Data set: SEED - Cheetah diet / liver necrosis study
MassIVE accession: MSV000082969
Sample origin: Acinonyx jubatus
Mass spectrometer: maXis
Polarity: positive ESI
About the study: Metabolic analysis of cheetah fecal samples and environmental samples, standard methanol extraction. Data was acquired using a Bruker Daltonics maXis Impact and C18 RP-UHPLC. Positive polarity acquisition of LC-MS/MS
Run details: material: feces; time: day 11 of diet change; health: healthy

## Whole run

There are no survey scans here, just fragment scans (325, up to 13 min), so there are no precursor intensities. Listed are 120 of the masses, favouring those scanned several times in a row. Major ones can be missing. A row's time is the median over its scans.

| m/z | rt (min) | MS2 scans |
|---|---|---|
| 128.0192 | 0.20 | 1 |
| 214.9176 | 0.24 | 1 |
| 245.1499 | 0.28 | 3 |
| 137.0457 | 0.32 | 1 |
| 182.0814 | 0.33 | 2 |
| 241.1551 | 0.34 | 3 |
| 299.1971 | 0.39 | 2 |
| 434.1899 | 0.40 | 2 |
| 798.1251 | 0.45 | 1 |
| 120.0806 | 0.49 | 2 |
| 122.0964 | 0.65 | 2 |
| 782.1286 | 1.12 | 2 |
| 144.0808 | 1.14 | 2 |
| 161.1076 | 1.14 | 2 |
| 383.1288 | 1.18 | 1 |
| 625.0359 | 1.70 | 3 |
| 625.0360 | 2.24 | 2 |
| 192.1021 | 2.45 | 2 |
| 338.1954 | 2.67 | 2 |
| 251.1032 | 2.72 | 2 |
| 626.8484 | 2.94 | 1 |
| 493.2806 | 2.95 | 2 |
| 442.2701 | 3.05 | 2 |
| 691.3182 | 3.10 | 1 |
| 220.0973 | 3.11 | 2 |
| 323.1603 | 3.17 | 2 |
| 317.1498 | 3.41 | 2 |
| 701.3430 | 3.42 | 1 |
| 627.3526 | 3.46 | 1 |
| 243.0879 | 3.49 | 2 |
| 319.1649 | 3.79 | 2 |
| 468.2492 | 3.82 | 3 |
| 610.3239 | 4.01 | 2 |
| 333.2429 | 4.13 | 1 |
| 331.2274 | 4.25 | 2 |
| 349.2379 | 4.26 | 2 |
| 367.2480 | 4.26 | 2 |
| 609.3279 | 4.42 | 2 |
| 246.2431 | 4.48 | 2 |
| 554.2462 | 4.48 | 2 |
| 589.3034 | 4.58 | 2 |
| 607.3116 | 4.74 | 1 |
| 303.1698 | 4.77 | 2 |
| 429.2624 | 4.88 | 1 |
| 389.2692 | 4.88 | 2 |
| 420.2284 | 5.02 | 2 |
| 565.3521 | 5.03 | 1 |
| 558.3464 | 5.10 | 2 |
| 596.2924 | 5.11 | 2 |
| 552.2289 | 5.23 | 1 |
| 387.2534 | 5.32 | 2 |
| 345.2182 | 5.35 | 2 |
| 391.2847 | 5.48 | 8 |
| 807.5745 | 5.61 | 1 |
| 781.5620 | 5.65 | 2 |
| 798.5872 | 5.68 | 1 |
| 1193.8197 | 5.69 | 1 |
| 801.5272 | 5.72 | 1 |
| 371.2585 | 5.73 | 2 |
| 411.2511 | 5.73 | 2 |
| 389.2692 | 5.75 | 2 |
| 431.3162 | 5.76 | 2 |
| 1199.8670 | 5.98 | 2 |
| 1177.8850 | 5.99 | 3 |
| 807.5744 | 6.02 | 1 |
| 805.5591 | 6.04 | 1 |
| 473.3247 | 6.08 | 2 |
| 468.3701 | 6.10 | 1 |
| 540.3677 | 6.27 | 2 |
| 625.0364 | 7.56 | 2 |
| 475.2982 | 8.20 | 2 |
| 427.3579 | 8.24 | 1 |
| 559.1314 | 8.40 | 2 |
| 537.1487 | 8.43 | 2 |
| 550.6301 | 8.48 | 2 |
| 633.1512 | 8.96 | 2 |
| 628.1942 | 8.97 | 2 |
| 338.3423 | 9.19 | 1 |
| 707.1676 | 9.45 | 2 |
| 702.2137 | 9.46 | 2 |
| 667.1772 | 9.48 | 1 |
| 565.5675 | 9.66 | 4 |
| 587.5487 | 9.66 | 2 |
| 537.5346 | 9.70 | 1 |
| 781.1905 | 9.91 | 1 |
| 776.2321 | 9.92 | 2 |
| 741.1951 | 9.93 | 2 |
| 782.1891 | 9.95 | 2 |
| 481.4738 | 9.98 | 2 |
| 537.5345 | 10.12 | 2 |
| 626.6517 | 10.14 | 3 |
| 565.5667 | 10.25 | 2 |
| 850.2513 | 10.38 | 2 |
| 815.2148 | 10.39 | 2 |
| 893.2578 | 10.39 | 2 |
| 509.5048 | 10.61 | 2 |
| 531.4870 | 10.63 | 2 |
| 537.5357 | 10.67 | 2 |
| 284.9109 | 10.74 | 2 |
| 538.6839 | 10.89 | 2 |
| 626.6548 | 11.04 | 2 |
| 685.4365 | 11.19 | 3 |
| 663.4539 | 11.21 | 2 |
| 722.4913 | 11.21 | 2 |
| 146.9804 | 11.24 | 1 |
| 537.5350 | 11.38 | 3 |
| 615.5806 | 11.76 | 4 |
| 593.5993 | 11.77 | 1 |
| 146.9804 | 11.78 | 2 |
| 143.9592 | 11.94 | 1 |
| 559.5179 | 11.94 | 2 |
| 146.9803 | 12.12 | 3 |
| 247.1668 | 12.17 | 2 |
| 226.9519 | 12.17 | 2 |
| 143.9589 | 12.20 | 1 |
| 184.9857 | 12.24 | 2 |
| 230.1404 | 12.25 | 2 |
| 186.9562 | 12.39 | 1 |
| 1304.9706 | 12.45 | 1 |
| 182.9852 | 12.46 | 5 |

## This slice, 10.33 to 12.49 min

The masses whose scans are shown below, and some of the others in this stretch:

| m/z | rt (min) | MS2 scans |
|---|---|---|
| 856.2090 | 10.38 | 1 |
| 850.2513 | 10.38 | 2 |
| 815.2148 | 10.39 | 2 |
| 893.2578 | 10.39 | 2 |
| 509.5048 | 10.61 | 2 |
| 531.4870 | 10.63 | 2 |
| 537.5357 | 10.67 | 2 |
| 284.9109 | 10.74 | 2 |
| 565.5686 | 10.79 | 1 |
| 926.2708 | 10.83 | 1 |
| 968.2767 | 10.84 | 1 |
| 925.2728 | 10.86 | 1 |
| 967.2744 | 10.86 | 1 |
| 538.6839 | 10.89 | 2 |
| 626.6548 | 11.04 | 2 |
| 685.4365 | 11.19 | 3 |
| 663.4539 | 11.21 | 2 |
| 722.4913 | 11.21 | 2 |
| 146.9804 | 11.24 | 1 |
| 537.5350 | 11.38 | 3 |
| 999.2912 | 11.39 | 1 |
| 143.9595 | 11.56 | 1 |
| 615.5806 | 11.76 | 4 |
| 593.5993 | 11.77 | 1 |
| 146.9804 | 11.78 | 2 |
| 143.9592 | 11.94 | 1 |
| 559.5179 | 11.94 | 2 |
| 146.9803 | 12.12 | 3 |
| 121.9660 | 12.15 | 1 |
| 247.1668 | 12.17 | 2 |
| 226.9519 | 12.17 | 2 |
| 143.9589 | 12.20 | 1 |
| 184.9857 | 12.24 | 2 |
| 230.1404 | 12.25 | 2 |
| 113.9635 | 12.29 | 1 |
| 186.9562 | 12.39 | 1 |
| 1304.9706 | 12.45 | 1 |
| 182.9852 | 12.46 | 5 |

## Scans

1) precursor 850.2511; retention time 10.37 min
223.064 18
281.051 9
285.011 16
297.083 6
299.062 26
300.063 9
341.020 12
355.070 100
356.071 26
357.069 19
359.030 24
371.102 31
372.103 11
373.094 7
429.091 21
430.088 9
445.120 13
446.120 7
Likely siloxane background ion.

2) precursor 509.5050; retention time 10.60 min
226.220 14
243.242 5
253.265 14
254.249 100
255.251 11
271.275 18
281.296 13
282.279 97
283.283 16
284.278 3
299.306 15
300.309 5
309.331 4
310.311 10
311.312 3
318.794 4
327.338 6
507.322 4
[M+H]+ of C32H64N2O2; a weak lead is N-[2-(tetradecanoylamino)ethyl]hexadecanamide, CCCCCCCCCCCCCCCC(=O)NCCNC(=O)CCCCCCCCCCCCC or something close to it. Likely class: Fatty Acyls.
Peaks:
- m/z 327.338 C20H43N2O+
- m/z 310.311 C20H40NO+
- m/z 299.306 C18H39N2O+
- m/z 282.279 C18H36NO+
- m/z 281.296 C18H37N2+
- m/z 271.275 C16H35N2O+
- m/z 254.249 C16H32NO+
- m/z 253.265 C16H33N2+
- m/z 243.242 C14H31N2O+

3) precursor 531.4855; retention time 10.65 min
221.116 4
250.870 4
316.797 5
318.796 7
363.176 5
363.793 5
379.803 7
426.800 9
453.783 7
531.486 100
Elutes with scan 2, and the two masses fit one molecule, C32H64N2O2, as [M+H]+ there and [M+Na]+ here. So this ion is probably C32H64N2NaO2+.

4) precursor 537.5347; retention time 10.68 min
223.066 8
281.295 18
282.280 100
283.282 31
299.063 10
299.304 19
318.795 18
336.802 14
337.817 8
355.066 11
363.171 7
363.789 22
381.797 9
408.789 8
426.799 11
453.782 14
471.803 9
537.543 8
[M+H]+ of C34H68N2O2; a weak lead is N-[2-(hexadecanoylamino)ethyl]hexadecanamide, CCCCCCCCCCCCCCCC(=O)NCCNC(=O)CCCCCCCCCCCCCCC or something close to it.

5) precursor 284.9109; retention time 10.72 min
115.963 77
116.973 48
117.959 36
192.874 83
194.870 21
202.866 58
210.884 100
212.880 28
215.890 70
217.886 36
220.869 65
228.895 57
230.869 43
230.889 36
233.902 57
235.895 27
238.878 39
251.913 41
Likely inorganic or metal-containing ion.

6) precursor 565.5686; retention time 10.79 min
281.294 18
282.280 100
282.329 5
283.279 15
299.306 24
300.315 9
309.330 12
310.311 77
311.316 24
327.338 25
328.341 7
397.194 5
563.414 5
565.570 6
[M+H]+ of C36H72N2O2; probably N-[2-(hexadecanoylamino)ethyl]octadecanamide, CCCCCCCCCCCCCCCCCC(=O)NCCNC(=O)CCCCCCCCCCCCCCC or a near isomer. Likely class: Fatty Acyls.
Peaks:
- m/z 565.570 precursor
- m/z 327.338 C20H43N2O+
- m/z 310.311 C20H40NO+
- m/z 299.306 C18H39N2O+
- m/z 282.280 C18H36NO+
- m/z 281.294 C18H37N2+

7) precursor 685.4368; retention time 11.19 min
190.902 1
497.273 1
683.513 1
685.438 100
Likely siloxane background ion. This scan alone may not settle the call.

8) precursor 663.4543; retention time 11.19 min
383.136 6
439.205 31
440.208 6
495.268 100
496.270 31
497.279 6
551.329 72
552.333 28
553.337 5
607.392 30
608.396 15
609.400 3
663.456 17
Putatively Tris(2,4-di-tert-butylphenyl)phosphate (C42H63O4P, [M+H]+): CC(C)(C)c1ccc(OP(=O)(Oc2ccc(C(C)(C)C)cc2C(C)(C)C)Oc2ccc(C(C)(C)C)cc2C(C)(C)C)c(C(C)(C)C)c1. Class: Organic phosphoric acids and derivatives.
Peaks:
- m/z 663.456 precursor
- m/z 607.392 C38H56O4P+ (loss of C4H8)
- m/z 551.329 C34H48O4P+
- m/z 495.268 C30H40O4P+
- m/z 439.205 C26H32O4P+

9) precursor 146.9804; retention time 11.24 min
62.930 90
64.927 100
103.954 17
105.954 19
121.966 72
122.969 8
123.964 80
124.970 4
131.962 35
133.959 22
Likely inorganic or metal-containing ion.

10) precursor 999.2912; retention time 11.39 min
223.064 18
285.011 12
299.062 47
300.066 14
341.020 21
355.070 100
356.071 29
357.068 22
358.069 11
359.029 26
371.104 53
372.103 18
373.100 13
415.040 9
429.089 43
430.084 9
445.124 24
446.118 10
Likely siloxane background ion.

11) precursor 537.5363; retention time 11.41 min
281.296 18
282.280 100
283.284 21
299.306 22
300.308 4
[M+H]+ of C34H68N2O2; a weak lead is N-[2-(hexadecanoylamino)ethyl]hexadecanamide, CCCCCCCCCCCCCCCC(=O)NCCNC(=O)CCCCCCCCCCCCCCC or something close to it. Likely class: Fatty Acyls.
Peaks:
- m/z 299.306 C18H39N2O+
- m/z 282.280 C18H36NO+
- m/z 281.296 C18H37N2+

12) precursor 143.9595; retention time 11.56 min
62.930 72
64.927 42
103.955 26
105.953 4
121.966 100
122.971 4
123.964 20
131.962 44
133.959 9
Likely inorganic or metal-containing ion.

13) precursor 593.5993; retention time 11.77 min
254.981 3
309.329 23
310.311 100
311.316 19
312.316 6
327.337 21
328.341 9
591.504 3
Tentative composition C38H77N2O2+. The call may need more than this one scan.
Peaks:
- m/z 327.337 C20H43N2O+
- m/z 310.311 C20H40NO+
Possible structures for C38H76N2O2 [M+H]+ (probability):
- CCCCCCCCCCCCCCCCCC(=O)NCCNC(=O)CCCCCCCCCCCCCCCCC (0.45)
- N-(2-aminoethyl)-N-octadecanoyloctadecanamide, CCCCCCCCCCCCCCCCCC(=O)N(CCN)C(=O)CCCCCCCCCCCCCCCCC (0.03)
- not listed (0.52)

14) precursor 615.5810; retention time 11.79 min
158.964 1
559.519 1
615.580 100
Likely inorganic or metal-containing ion. This scan alone may not settle the call.

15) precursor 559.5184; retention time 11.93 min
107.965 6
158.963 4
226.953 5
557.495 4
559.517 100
Likely inorganic or metal-containing ion.

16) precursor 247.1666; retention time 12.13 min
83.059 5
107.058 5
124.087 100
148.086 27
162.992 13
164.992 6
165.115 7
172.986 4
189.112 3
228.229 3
Composition C12H19N6+; not identified further. This scan alone may not settle the call.
Peaks:
- m/z 124.087 C6H10N3+

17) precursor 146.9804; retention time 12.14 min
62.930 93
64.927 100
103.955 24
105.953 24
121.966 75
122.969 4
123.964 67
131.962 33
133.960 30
Likely inorganic or metal-containing ion.

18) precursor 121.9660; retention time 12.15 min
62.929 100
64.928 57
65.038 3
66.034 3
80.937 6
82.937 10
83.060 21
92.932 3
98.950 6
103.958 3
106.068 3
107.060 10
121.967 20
Likely inorganic or metal-containing ion.

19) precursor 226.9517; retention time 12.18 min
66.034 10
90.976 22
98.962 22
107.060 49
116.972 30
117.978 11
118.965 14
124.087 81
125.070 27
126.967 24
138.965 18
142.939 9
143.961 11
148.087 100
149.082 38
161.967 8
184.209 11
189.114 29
Likely salt cluster ion. This scan alone may not settle the call.

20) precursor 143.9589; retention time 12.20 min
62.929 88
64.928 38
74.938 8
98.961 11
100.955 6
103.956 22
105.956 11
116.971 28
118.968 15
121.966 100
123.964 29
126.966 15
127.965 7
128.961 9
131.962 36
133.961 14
Likely inorganic or metal-containing ion.

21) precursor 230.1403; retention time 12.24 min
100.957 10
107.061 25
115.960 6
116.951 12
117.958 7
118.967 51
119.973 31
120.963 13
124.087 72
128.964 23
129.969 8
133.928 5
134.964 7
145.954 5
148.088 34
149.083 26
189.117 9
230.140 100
Tentative composition C12H16N5+.

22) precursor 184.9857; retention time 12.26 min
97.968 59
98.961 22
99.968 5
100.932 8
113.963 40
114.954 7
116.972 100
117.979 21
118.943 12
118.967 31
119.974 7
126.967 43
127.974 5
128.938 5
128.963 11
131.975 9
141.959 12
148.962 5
Likely inorganic or metal-containing ion.

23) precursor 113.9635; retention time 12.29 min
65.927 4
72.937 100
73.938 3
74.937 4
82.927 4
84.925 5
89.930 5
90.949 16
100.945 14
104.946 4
Probably not a sample metabolite as such: iron adduct ion, FeC2H4NO+.

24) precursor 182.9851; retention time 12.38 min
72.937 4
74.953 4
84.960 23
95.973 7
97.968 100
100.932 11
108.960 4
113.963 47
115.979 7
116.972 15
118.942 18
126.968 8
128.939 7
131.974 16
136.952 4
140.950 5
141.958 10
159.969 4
Likely inorganic or metal-containing ion.

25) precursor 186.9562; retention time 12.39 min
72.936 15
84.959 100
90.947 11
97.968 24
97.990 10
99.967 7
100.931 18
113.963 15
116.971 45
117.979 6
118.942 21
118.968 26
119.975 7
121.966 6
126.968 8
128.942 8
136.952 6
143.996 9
Likely inorganic or metal-containing ion.

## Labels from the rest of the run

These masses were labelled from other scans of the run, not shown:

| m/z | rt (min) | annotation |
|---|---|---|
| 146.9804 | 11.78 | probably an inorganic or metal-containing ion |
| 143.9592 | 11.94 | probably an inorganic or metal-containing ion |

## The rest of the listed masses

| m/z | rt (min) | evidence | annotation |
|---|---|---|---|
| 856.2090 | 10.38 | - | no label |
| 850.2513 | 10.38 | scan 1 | probably a siloxane background ion |
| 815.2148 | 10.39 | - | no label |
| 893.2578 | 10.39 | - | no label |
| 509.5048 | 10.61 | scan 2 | tentatively N-[2-(tetradecanoylamino)ethyl]hexadecanamide or an isomer, C32H64N2O2 [M+H]+, usually a lab contaminant |
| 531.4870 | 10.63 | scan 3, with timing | probably [M+Na]+ of the molecule that gives 509.5048 (C32H64N2O2), usually a lab contaminant |
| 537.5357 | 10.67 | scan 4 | tentatively N-[2-(hexadecanoylamino)ethyl]hexadecanamide or an isomer, C34H68N2O2 [M+H]+, usually a lab contaminant |
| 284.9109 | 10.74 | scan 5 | probably an inorganic or metal-containing ion |
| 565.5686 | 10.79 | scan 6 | likely N-[2-(hexadecanoylamino)ethyl]octadecanamide or an isomer, C36H72N2O2 [M+H]+, usually a lab contaminant |
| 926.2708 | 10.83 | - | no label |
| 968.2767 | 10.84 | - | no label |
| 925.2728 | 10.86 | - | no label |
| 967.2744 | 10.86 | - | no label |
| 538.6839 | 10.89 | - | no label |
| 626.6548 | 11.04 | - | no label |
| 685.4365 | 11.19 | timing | probably [M+Na]+ of the molecule that gives 663.4539 (putatively Tris(2,4-di-tert-butylphenyl)phosphate), usually a lab contaminant |
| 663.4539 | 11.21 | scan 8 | putatively Tris(2,4-di-tert-butylphenyl)phosphate, C42H63O4P [M+H]+, usually a lab contaminant |
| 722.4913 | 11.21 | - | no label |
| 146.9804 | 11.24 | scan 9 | probably an inorganic or metal-containing ion |
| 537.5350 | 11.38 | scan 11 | tentatively N-[2-(hexadecanoylamino)ethyl]hexadecanamide or an isomer, C34H68N2O2 [M+H]+, usually a lab contaminant |
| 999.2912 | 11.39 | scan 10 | probably a siloxane background ion |
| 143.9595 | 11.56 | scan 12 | probably an inorganic or metal-containing ion |
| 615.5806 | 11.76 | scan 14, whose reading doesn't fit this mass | no label |
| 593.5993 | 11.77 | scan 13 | tentatively C38H77N2O2+ |
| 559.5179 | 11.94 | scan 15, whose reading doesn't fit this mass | no label |
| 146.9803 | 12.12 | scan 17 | probably an inorganic or metal-containing ion |
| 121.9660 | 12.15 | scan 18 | probably an inorganic or metal-containing ion |
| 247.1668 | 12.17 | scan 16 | probably C12H19N6+ |
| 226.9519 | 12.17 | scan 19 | probably a salt cluster ion |
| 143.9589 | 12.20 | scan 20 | probably an inorganic or metal-containing ion |
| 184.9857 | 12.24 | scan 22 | probably an inorganic or metal-containing ion |
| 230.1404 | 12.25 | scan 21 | tentatively C12H16N5+ |
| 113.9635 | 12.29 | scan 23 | probably an iron adduct ion |
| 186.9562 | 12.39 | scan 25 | probably an inorganic or metal-containing ion |
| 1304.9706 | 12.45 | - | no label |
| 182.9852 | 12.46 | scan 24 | probably an inorganic or metal-containing ion |

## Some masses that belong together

- At 10.61 min, 2 masses probably come from one molecule, tentatively N-[2-(tetradecanoylamino)ethyl]hexadecanamide or an isomer (C32H64N2O2), usually a lab contaminant: 509.5048 [M+H]+ and 531.4870 [M+Na]+.
- At 11.21 min, 2 masses probably come from one molecule, putatively Tris(2,4-di-tert-butylphenyl)phosphate (C42H63O4P), usually a lab contaminant: 663.4539 [M+H]+ and 685.4365 [M+Na]+.